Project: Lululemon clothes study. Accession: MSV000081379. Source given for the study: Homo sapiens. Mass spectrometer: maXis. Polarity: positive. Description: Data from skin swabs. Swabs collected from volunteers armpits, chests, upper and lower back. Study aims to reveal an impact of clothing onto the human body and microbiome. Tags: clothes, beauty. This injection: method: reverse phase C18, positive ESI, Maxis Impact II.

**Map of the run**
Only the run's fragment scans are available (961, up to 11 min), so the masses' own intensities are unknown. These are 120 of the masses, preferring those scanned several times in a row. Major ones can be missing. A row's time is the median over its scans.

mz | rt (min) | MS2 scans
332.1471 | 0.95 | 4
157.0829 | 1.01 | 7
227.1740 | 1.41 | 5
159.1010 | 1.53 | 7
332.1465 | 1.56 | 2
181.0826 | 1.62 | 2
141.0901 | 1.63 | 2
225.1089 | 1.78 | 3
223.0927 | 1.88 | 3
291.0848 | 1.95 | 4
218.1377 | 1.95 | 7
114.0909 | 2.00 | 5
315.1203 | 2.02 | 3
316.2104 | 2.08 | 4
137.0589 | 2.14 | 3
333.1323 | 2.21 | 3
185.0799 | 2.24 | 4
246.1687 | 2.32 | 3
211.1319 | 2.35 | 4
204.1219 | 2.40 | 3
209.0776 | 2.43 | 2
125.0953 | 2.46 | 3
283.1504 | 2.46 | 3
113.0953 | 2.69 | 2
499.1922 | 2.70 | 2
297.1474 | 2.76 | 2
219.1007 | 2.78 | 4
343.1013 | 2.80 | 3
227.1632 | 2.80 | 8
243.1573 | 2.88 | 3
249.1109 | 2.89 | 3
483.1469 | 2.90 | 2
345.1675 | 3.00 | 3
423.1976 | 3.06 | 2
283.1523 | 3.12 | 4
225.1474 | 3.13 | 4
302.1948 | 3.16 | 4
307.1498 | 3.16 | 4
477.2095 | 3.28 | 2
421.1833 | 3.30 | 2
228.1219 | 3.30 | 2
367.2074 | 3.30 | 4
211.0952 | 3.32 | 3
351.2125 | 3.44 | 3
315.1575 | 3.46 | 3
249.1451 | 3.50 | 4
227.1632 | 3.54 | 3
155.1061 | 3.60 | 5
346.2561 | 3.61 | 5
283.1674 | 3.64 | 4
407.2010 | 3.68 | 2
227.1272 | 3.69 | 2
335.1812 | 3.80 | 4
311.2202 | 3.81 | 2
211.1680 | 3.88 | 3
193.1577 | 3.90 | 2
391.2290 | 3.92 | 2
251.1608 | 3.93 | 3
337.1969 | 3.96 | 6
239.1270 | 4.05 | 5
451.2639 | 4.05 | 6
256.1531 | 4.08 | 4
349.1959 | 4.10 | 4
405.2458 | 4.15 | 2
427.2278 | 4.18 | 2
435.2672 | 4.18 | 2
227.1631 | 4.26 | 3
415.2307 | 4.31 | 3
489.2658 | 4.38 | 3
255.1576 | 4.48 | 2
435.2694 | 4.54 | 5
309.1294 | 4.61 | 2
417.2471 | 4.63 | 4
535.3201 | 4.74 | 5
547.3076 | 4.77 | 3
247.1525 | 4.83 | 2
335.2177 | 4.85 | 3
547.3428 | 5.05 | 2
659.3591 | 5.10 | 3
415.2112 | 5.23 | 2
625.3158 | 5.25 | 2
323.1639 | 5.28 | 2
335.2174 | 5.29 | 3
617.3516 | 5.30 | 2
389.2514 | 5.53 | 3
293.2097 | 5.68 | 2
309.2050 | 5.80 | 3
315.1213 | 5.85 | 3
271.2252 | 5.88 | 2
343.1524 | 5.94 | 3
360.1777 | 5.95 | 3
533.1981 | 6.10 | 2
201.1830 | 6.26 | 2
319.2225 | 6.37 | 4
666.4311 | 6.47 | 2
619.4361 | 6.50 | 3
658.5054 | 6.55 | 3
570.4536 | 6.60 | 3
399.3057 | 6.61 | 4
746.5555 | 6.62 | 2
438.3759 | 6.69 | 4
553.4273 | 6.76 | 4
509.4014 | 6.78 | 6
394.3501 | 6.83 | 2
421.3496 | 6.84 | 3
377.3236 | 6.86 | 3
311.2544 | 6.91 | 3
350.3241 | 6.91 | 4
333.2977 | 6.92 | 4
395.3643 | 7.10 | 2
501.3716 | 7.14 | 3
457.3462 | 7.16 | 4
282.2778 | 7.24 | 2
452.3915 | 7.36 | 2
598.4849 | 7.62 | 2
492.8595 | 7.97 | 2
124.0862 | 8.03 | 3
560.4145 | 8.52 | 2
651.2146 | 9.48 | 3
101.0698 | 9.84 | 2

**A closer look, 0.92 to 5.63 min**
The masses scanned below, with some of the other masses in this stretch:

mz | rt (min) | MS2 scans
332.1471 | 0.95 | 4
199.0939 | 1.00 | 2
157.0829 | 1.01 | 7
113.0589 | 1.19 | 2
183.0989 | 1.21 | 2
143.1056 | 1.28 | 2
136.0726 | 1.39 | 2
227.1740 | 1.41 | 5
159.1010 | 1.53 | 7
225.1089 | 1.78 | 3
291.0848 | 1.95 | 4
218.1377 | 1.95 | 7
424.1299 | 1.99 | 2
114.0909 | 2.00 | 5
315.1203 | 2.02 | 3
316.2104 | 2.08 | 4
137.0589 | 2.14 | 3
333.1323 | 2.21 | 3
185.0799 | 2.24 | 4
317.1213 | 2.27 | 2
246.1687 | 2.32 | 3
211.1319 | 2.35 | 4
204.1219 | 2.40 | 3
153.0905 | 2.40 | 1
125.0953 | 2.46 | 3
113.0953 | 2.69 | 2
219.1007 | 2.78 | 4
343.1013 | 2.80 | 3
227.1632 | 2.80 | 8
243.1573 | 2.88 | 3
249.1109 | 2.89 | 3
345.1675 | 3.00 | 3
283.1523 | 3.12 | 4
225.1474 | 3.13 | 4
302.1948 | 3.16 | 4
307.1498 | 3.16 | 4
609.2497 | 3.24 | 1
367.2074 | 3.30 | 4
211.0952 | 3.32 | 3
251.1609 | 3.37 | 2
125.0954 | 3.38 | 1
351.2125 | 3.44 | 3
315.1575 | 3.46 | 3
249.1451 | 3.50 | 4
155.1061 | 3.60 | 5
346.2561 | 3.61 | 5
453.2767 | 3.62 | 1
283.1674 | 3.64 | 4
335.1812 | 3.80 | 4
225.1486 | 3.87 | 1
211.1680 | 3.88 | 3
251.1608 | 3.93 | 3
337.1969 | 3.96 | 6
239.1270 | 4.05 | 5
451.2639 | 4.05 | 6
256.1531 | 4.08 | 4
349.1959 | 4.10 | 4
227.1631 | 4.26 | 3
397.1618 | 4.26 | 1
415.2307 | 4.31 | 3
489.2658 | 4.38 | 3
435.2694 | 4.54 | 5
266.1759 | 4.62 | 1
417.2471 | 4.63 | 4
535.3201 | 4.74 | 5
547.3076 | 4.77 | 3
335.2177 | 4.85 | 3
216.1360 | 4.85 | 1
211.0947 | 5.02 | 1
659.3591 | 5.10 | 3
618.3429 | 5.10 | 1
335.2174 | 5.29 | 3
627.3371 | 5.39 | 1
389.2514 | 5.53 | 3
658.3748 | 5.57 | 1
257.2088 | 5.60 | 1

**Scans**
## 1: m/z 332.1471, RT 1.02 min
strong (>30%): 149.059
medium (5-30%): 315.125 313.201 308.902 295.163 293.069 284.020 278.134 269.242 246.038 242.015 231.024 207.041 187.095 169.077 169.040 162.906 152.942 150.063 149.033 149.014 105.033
Composition C18H22NO5+; not identified further. A better scan would help confirm this.

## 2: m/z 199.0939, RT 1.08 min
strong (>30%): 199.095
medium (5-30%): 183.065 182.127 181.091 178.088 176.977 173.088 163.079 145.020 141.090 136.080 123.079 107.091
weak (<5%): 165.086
Tentative composition C8H16NaO4+. Another ion of the same compound would help confirm this.

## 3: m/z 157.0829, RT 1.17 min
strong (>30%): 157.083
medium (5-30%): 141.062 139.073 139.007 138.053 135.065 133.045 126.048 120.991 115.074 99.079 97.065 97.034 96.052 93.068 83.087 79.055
Tentative composition C6H14NaO3+. A better scan would help confirm this.

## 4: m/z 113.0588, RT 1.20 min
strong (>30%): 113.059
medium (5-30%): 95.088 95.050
Tentative composition C6H9O2+. A better scan would help confirm this.

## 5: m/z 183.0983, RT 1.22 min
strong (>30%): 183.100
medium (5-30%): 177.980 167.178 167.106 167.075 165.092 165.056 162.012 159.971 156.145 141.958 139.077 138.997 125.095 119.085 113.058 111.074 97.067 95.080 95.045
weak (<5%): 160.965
Reads as inorganic or metal-containing ion. A better scan would help confirm this.

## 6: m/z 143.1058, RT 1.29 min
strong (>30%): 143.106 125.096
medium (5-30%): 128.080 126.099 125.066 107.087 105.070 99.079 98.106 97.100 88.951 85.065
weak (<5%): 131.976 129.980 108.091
Likely formula C8H14O2 ([M+H]+, ion C8H15O2+).
Fragment ions:
  143.106: precursor
  125.096: C8H13O+ loss of H2O
  107.087: C8H11+ loss of 2 H2O
  99.079: C6H11O+ loss of C2H4O
  97.100: C7H13+ loss of CH2O2
  85.065: C5H9O+ loss of C3H6O
Chance of each structure for C8H14O2 [M+H]+:
  0.39 CCCC1CCCC(=O)O1
  0.12 4,6-dimethyloxepan-2-one, CC1COC(=O)CC(C)C1
  0.06 3,4-diethyloxolan-2-one, CCC1COC(=O)C1CC
  0.43 other

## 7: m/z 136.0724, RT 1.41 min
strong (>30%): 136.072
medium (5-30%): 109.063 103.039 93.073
Tentative composition C6H11NNaO+. A better scan would help confirm this.
Fragment ions:
  136.072: precursor
  109.063: C5H10NaO+ loss of HCN
Chance of each structure for C6H11NO [M+Na]+:
  0.13 4-aminocyclohexan-1-one, NC1CCC(=O)CC1
  0.87 other

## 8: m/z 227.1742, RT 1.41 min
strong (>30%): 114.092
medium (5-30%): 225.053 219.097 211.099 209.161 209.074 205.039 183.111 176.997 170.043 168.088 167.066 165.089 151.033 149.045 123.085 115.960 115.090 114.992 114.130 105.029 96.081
Composition C12H23N2O2+; not identified further. A better scan would help confirm this.

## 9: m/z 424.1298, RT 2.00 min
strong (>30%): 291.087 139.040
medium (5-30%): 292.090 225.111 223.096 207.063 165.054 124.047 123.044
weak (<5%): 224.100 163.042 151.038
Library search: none. Tentative formulas, best first: C25H18N3O4+, score 0.09.

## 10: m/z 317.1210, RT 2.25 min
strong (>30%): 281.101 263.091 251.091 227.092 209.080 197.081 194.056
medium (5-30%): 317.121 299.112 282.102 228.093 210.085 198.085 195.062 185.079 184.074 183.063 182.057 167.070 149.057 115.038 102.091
Likely formula C14H20O8 ([M+H]+, ion C14H21O8+).
Fragment ions:
  317.121: precursor
  299.112: C14H19O7+ loss of H2O
  281.101: C14H17O6+ loss of 2 H2O
  263.091: C14H15O5+ loss of 3 H2O
  251.091: C13H15O5+
  227.092: C11H15O5+ loss of C3H6O3
  209.080: C11H13O4+
  197.081: C10H13O4+
  185.079: C9H13O4+
  167.070: C9H11O3+
  115.038: C5H7O3+

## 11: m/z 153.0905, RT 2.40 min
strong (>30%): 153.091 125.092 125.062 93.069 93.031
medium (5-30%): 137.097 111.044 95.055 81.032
Tentative composition C9H13O2+.

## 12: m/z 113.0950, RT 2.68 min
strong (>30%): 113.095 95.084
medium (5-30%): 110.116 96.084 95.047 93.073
Likely formula C7H12O ([M+H]+, ion C7H13O+). Likely class: Organooxygen compounds. A better scan would help confirm this.
Fragment ions:
  113.095: precursor
  95.084: C7H11+ loss of H2O
Chance of each structure for C7H12O [M+H]+:
  0.49 2-methylcyclohexanone, CC1CCCCC1=O
  0.04 4-Heptenal, CCC=CCCC=O
  0.04 5-Methyl-5-hexen-2-one, C=C(C)CCC(C)=O
  0.04 5-Hepten-2-one, CC=CCCC(C)=O
  0.04 4-methylcyclohexanone, CC1CCC(=O)CC1
  0.35 other

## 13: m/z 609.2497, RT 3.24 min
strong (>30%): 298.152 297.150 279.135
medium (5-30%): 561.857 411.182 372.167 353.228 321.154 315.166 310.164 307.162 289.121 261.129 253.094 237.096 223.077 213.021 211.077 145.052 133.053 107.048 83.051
Tentative composition C30H41O13+. A better scan would help confirm this.
Fragment ions:
  321.154: C14H25O8+
  315.166: C12H27O9+
  297.150: C19H21O3+
  289.121: C20H17O2+
  279.135: C19H19O2+
  261.129: C19H17O+
  253.094: C9H17O8+
  237.096: C9H17O7+
  223.077: C15H11O2+
  211.077: C14H11O2+
  107.048: C7H7O+
  83.051: C5H7O+

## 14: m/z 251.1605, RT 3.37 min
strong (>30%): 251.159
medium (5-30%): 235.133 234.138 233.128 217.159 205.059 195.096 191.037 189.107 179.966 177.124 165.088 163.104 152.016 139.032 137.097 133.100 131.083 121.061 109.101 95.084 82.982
Tentative composition C10H23N2O5+. Another ion of the same compound would help confirm this.

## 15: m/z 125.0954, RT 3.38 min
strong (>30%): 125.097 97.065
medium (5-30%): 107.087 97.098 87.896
Likely formula C8H12O ([M+H]+, ion C8H13O+).
Fragment ions:
  125.097: precursor
  107.087: C8H11+ loss of H2O
  97.065: C6H9O+ loss of C2H4
Chance of each structure for C8H12O [M+H]+:
  0.17 2-ethyl-3-methylcyclopent-2-en-1-one, CCC1=C(C)CCC1=O
  0.08 2,4,5,6,7,7a-hexahydro-1-benzofuran, C1=C2CCCCC2OC1
  0.04 6-ethylbicyclo[3.1.0]hexan-2-one, CCC1C2CCC(=O)C12
  0.71 other

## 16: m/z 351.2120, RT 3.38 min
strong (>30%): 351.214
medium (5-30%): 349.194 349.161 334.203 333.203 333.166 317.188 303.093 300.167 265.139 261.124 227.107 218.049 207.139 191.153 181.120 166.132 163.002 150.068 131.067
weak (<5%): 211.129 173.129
Tentative composition C20H31O5+. A better scan would help confirm this.

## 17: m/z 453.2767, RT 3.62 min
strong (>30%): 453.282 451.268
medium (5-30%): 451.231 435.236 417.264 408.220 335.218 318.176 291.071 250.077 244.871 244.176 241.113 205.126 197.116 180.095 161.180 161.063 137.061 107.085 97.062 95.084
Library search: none. Formula: undetermined. Precursor loses C2H7N to 408.220.

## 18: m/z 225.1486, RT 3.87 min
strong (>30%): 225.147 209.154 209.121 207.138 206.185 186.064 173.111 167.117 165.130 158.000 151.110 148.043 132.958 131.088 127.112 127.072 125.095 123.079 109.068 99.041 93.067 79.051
Tentative composition C13H21O3+. Some main peaks are unassigned, so the spectrum may be mixed.

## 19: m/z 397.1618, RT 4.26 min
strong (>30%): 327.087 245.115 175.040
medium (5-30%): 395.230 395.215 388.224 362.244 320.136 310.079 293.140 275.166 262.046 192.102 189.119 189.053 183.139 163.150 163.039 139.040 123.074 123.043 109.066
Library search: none. Tentative formulas, best first: C21H26NaO6+, score 0.16. Fragments with one fitting formula: 163.150 C12H19+.

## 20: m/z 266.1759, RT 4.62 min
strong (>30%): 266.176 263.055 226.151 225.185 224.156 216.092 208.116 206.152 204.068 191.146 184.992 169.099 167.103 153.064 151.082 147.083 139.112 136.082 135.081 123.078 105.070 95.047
Tentative composition C15H24NO3+. Some main peaks are unassigned, so the spectrum may be mixed.

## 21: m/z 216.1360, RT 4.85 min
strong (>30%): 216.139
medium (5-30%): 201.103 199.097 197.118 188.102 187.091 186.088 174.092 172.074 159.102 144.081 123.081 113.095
Tentative composition C14H18NO+. A better scan would help confirm this.
Fragment ions:
  216.139: precursor
  174.092: C11H12NO+ loss of C3H6
  172.074: C11H10NO+ loss of C3H8
  144.081: C10H10N+ loss of C4H8O
  123.081: C8H11O+ loss of C6H7N
  113.095: C7H13O+

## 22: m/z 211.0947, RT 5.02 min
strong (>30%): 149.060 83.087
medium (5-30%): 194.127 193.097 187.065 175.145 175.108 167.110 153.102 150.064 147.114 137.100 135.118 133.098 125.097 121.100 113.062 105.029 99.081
Tentative composition C11H15O4+. A better scan would help confirm this.

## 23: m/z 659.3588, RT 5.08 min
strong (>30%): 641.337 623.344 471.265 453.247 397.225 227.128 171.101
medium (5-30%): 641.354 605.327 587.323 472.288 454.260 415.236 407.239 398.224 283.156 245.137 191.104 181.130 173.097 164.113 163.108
Tentative composition C33H55O13+. A better scan would help confirm this.
Fragment ions:
  641.354: C33H53O12+ loss of H2O
  623.344: C33H51O11+ loss of 2 H2O
  605.327: C33H49O10+ loss of 3 H2O
  587.323: C33H47O9+
  453.247: C24H37O8+
  415.236: C21H35O8+
  407.239: C23H35O6+
  397.225: C21H33O7+
  283.156: C15H23O5+
  245.137: C12H21O5+
  227.128: C12H19O4+
  173.097: C12H13O+
  171.101: C9H15O3+

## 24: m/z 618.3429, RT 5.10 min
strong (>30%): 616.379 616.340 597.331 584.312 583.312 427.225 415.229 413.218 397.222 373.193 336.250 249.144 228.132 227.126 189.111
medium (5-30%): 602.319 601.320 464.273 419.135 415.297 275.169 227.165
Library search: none. Formula: undetermined. Precursor loses NH3 to 601.320, H2O + NH3 to 583.312.

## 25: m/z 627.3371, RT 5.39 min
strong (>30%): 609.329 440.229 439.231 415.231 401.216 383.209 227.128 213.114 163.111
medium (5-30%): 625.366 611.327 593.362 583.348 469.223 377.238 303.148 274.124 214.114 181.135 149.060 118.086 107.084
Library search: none. Tentative formulas, best first: C33H47N4O8+, score 0.18; C38H47N2O6+, score 0.17. Precursor loses H2O to 609.329, CO2 to 583.348. Fragments with one fitting formula: 118.086 C5H12NO2+.

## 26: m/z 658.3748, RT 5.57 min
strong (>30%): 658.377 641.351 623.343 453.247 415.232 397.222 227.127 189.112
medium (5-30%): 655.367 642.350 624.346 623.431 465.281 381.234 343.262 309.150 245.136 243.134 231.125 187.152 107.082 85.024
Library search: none. Tentative formulas, best first: C28H56N3O14+, score 0.27. Precursor loses NH3 to 641.351, H2O + NH3 to 623.343.

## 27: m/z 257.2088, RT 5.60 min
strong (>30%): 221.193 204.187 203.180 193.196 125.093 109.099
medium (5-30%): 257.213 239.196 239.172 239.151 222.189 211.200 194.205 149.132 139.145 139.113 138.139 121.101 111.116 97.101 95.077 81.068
Tentative composition C15H29O3+.

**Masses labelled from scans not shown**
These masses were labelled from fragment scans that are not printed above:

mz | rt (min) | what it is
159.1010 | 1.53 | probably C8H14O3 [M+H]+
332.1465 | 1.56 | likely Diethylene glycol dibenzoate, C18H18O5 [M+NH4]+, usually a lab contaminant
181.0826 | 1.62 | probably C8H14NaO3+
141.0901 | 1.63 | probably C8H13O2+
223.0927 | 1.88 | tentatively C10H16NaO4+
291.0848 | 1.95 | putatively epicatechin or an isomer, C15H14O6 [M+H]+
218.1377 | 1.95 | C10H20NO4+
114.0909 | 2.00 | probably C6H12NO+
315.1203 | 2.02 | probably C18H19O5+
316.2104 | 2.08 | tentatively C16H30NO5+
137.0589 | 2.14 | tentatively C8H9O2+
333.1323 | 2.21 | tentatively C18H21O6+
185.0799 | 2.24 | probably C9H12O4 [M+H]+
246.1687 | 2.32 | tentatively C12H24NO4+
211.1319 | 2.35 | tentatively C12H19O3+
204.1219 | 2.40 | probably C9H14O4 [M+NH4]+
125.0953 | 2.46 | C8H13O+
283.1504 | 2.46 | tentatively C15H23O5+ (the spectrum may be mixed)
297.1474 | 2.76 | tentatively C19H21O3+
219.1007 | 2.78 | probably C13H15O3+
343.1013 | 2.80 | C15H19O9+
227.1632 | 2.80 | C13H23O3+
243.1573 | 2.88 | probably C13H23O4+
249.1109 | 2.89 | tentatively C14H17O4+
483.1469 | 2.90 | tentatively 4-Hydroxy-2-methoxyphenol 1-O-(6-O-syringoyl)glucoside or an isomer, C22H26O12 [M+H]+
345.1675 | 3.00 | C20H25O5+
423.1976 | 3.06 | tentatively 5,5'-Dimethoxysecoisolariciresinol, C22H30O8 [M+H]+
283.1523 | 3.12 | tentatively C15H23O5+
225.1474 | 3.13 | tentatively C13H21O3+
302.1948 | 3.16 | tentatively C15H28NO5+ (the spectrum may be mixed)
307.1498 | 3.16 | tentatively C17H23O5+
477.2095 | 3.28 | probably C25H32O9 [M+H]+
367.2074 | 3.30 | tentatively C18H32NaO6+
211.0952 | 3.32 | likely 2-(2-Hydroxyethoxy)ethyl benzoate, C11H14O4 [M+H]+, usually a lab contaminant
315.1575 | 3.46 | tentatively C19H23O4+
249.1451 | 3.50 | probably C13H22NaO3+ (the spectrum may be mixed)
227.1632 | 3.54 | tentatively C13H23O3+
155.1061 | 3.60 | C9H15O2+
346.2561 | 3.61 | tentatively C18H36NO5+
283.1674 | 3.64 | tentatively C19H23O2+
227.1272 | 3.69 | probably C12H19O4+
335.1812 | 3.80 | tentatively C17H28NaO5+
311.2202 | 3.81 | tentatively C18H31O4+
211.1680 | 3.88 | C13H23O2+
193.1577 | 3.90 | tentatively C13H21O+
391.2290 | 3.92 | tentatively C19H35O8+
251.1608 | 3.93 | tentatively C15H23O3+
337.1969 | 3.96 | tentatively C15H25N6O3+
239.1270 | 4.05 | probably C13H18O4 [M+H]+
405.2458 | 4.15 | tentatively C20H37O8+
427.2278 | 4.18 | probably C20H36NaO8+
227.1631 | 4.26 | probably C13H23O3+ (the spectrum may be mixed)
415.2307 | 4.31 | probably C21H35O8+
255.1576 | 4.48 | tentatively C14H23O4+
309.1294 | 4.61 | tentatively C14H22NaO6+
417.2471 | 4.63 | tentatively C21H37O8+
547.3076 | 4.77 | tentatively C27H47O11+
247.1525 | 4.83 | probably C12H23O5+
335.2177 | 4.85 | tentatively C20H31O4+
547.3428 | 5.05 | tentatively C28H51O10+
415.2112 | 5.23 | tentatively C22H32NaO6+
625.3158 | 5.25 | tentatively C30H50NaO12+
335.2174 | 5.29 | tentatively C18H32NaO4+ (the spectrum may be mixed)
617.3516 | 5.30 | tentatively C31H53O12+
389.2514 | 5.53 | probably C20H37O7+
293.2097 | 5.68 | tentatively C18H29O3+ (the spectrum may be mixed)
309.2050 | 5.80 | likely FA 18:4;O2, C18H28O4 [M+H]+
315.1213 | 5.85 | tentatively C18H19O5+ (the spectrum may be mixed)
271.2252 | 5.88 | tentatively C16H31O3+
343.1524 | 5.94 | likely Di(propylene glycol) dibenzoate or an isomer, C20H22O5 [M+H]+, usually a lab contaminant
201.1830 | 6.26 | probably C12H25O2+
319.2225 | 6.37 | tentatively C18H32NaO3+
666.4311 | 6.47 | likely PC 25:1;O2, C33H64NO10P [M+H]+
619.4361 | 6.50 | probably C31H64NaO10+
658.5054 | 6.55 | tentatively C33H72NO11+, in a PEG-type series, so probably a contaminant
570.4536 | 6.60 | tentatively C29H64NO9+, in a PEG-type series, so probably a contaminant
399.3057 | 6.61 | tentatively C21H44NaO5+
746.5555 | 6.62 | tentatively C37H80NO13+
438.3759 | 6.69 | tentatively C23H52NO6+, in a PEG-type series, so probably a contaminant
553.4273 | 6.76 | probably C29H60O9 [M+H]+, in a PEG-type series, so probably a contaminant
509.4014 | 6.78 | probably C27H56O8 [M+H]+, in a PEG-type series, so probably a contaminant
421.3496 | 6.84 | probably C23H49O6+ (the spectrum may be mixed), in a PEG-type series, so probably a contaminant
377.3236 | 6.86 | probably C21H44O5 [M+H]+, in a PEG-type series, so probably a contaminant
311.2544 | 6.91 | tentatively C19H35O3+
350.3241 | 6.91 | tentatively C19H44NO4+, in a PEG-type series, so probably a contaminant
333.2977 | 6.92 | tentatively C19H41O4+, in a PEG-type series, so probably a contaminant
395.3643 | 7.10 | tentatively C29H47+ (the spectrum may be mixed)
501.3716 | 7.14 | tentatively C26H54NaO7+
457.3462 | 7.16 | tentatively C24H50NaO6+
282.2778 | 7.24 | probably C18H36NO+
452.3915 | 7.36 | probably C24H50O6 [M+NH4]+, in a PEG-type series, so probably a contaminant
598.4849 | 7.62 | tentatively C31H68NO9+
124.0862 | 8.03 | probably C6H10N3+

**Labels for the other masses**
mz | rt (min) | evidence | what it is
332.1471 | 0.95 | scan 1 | probably C18H22NO5+
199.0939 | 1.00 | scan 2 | tentatively C8H16NaO4+
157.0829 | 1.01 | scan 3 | tentatively C6H14NaO3+
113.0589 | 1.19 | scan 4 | tentatively C6H9O2+
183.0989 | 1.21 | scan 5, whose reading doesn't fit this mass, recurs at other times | not assigned (perhaps background, or a peak's tail)
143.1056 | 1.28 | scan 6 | probably C8H14O2 [M+H]+
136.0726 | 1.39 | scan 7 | tentatively C6H11NNaO+
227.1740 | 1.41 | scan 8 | probably C12H23N2O2+
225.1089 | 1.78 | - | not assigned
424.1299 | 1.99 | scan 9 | not assigned
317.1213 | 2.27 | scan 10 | probably C14H20O8 [M+H]+
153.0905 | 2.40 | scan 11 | tentatively C9H13O2+
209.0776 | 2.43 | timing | probably [M+Na]+ of the molecule that gives 204.1219 (C9H14O4)
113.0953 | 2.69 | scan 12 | probably C7H12O [M+H]+
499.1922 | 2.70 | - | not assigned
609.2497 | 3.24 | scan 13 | tentatively C30H41O13+
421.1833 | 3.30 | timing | probably [2M+H]+ of the molecule that gives 211.0952 (likely 2-(2-Hydroxyethoxy)ethyl benzoate), usually a lab contaminant
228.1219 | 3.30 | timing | probably [M+NH4]+ of the molecule that gives 211.0952 (likely 2-(2-Hydroxyethoxy)ethyl benzoate), usually a lab contaminant
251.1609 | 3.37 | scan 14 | tentatively C10H23N2O5+
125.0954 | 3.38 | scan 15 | probably C8H12O [M+H]+
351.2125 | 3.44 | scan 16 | tentatively C20H31O5+
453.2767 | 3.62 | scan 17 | not assigned
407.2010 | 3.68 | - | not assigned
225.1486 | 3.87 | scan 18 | tentatively C13H21O3+ (the spectrum may be mixed)
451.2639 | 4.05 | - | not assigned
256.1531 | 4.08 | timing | probably [M+NH4]+ of the molecule that gives 239.1270 (C13H18O4)
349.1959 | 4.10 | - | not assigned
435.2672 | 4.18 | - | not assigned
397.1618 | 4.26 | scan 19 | not assigned
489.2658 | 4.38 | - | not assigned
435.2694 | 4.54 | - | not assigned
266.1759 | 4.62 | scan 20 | tentatively C15H24NO3+ (the spectrum may be mixed)
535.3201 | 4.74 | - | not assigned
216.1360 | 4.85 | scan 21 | tentatively C14H18NO+
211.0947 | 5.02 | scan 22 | tentatively C11H15O4+
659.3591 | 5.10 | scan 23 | tentatively C33H55O13+
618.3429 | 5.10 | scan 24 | not assigned
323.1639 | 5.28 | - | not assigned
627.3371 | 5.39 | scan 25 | not assigned
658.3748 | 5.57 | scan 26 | not assigned
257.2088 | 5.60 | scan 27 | tentatively C15H29O3+
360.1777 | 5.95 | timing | probably [M+NH4]+ of the molecule that gives 343.1524 (likely Di(propylene glycol) dibenzoate or an isomer), usually a lab contaminant
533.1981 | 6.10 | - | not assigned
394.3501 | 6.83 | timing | probably [M+NH4]+ of the molecule that gives 377.3236 (C21H44O5), in a PEG-type series, so probably a contaminant
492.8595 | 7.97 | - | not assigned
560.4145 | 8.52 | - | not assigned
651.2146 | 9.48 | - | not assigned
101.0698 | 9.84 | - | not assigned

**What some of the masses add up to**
- At 2.40 min, 2 masses probably come from one molecule, C9H14O4: 204.1219 [M+NH4]+ and 209.0776 [M+Na]+.
- At 3.32 min, 3 masses probably come from one molecule, likely 2-(2-Hydroxyethoxy)ethyl benzoate (C11H14O4), usually a lab contaminant: 211.0952 [M+H]+, 228.1219 [M+NH4]+ and 421.1833 [2M+H]+.
- At 4.05 min, 2 masses probably come from one molecule, C13H18O4: 239.1270 [M+H]+ and 256.1531 [M+NH4]+.
- At 5.94 min, 2 masses probably come from one molecule, likely Di(propylene glycol) dibenzoate or an isomer (C20H22O5), usually a lab contaminant: 343.1524 [M+H]+ and 360.1777 [M+NH4]+.
- At 6.86 min, 2 masses probably come from one molecule, C21H44O5, in a PEG-type series, so probably a contaminant: 377.3236 [M+H]+ and 394.3501 [M+NH4]+.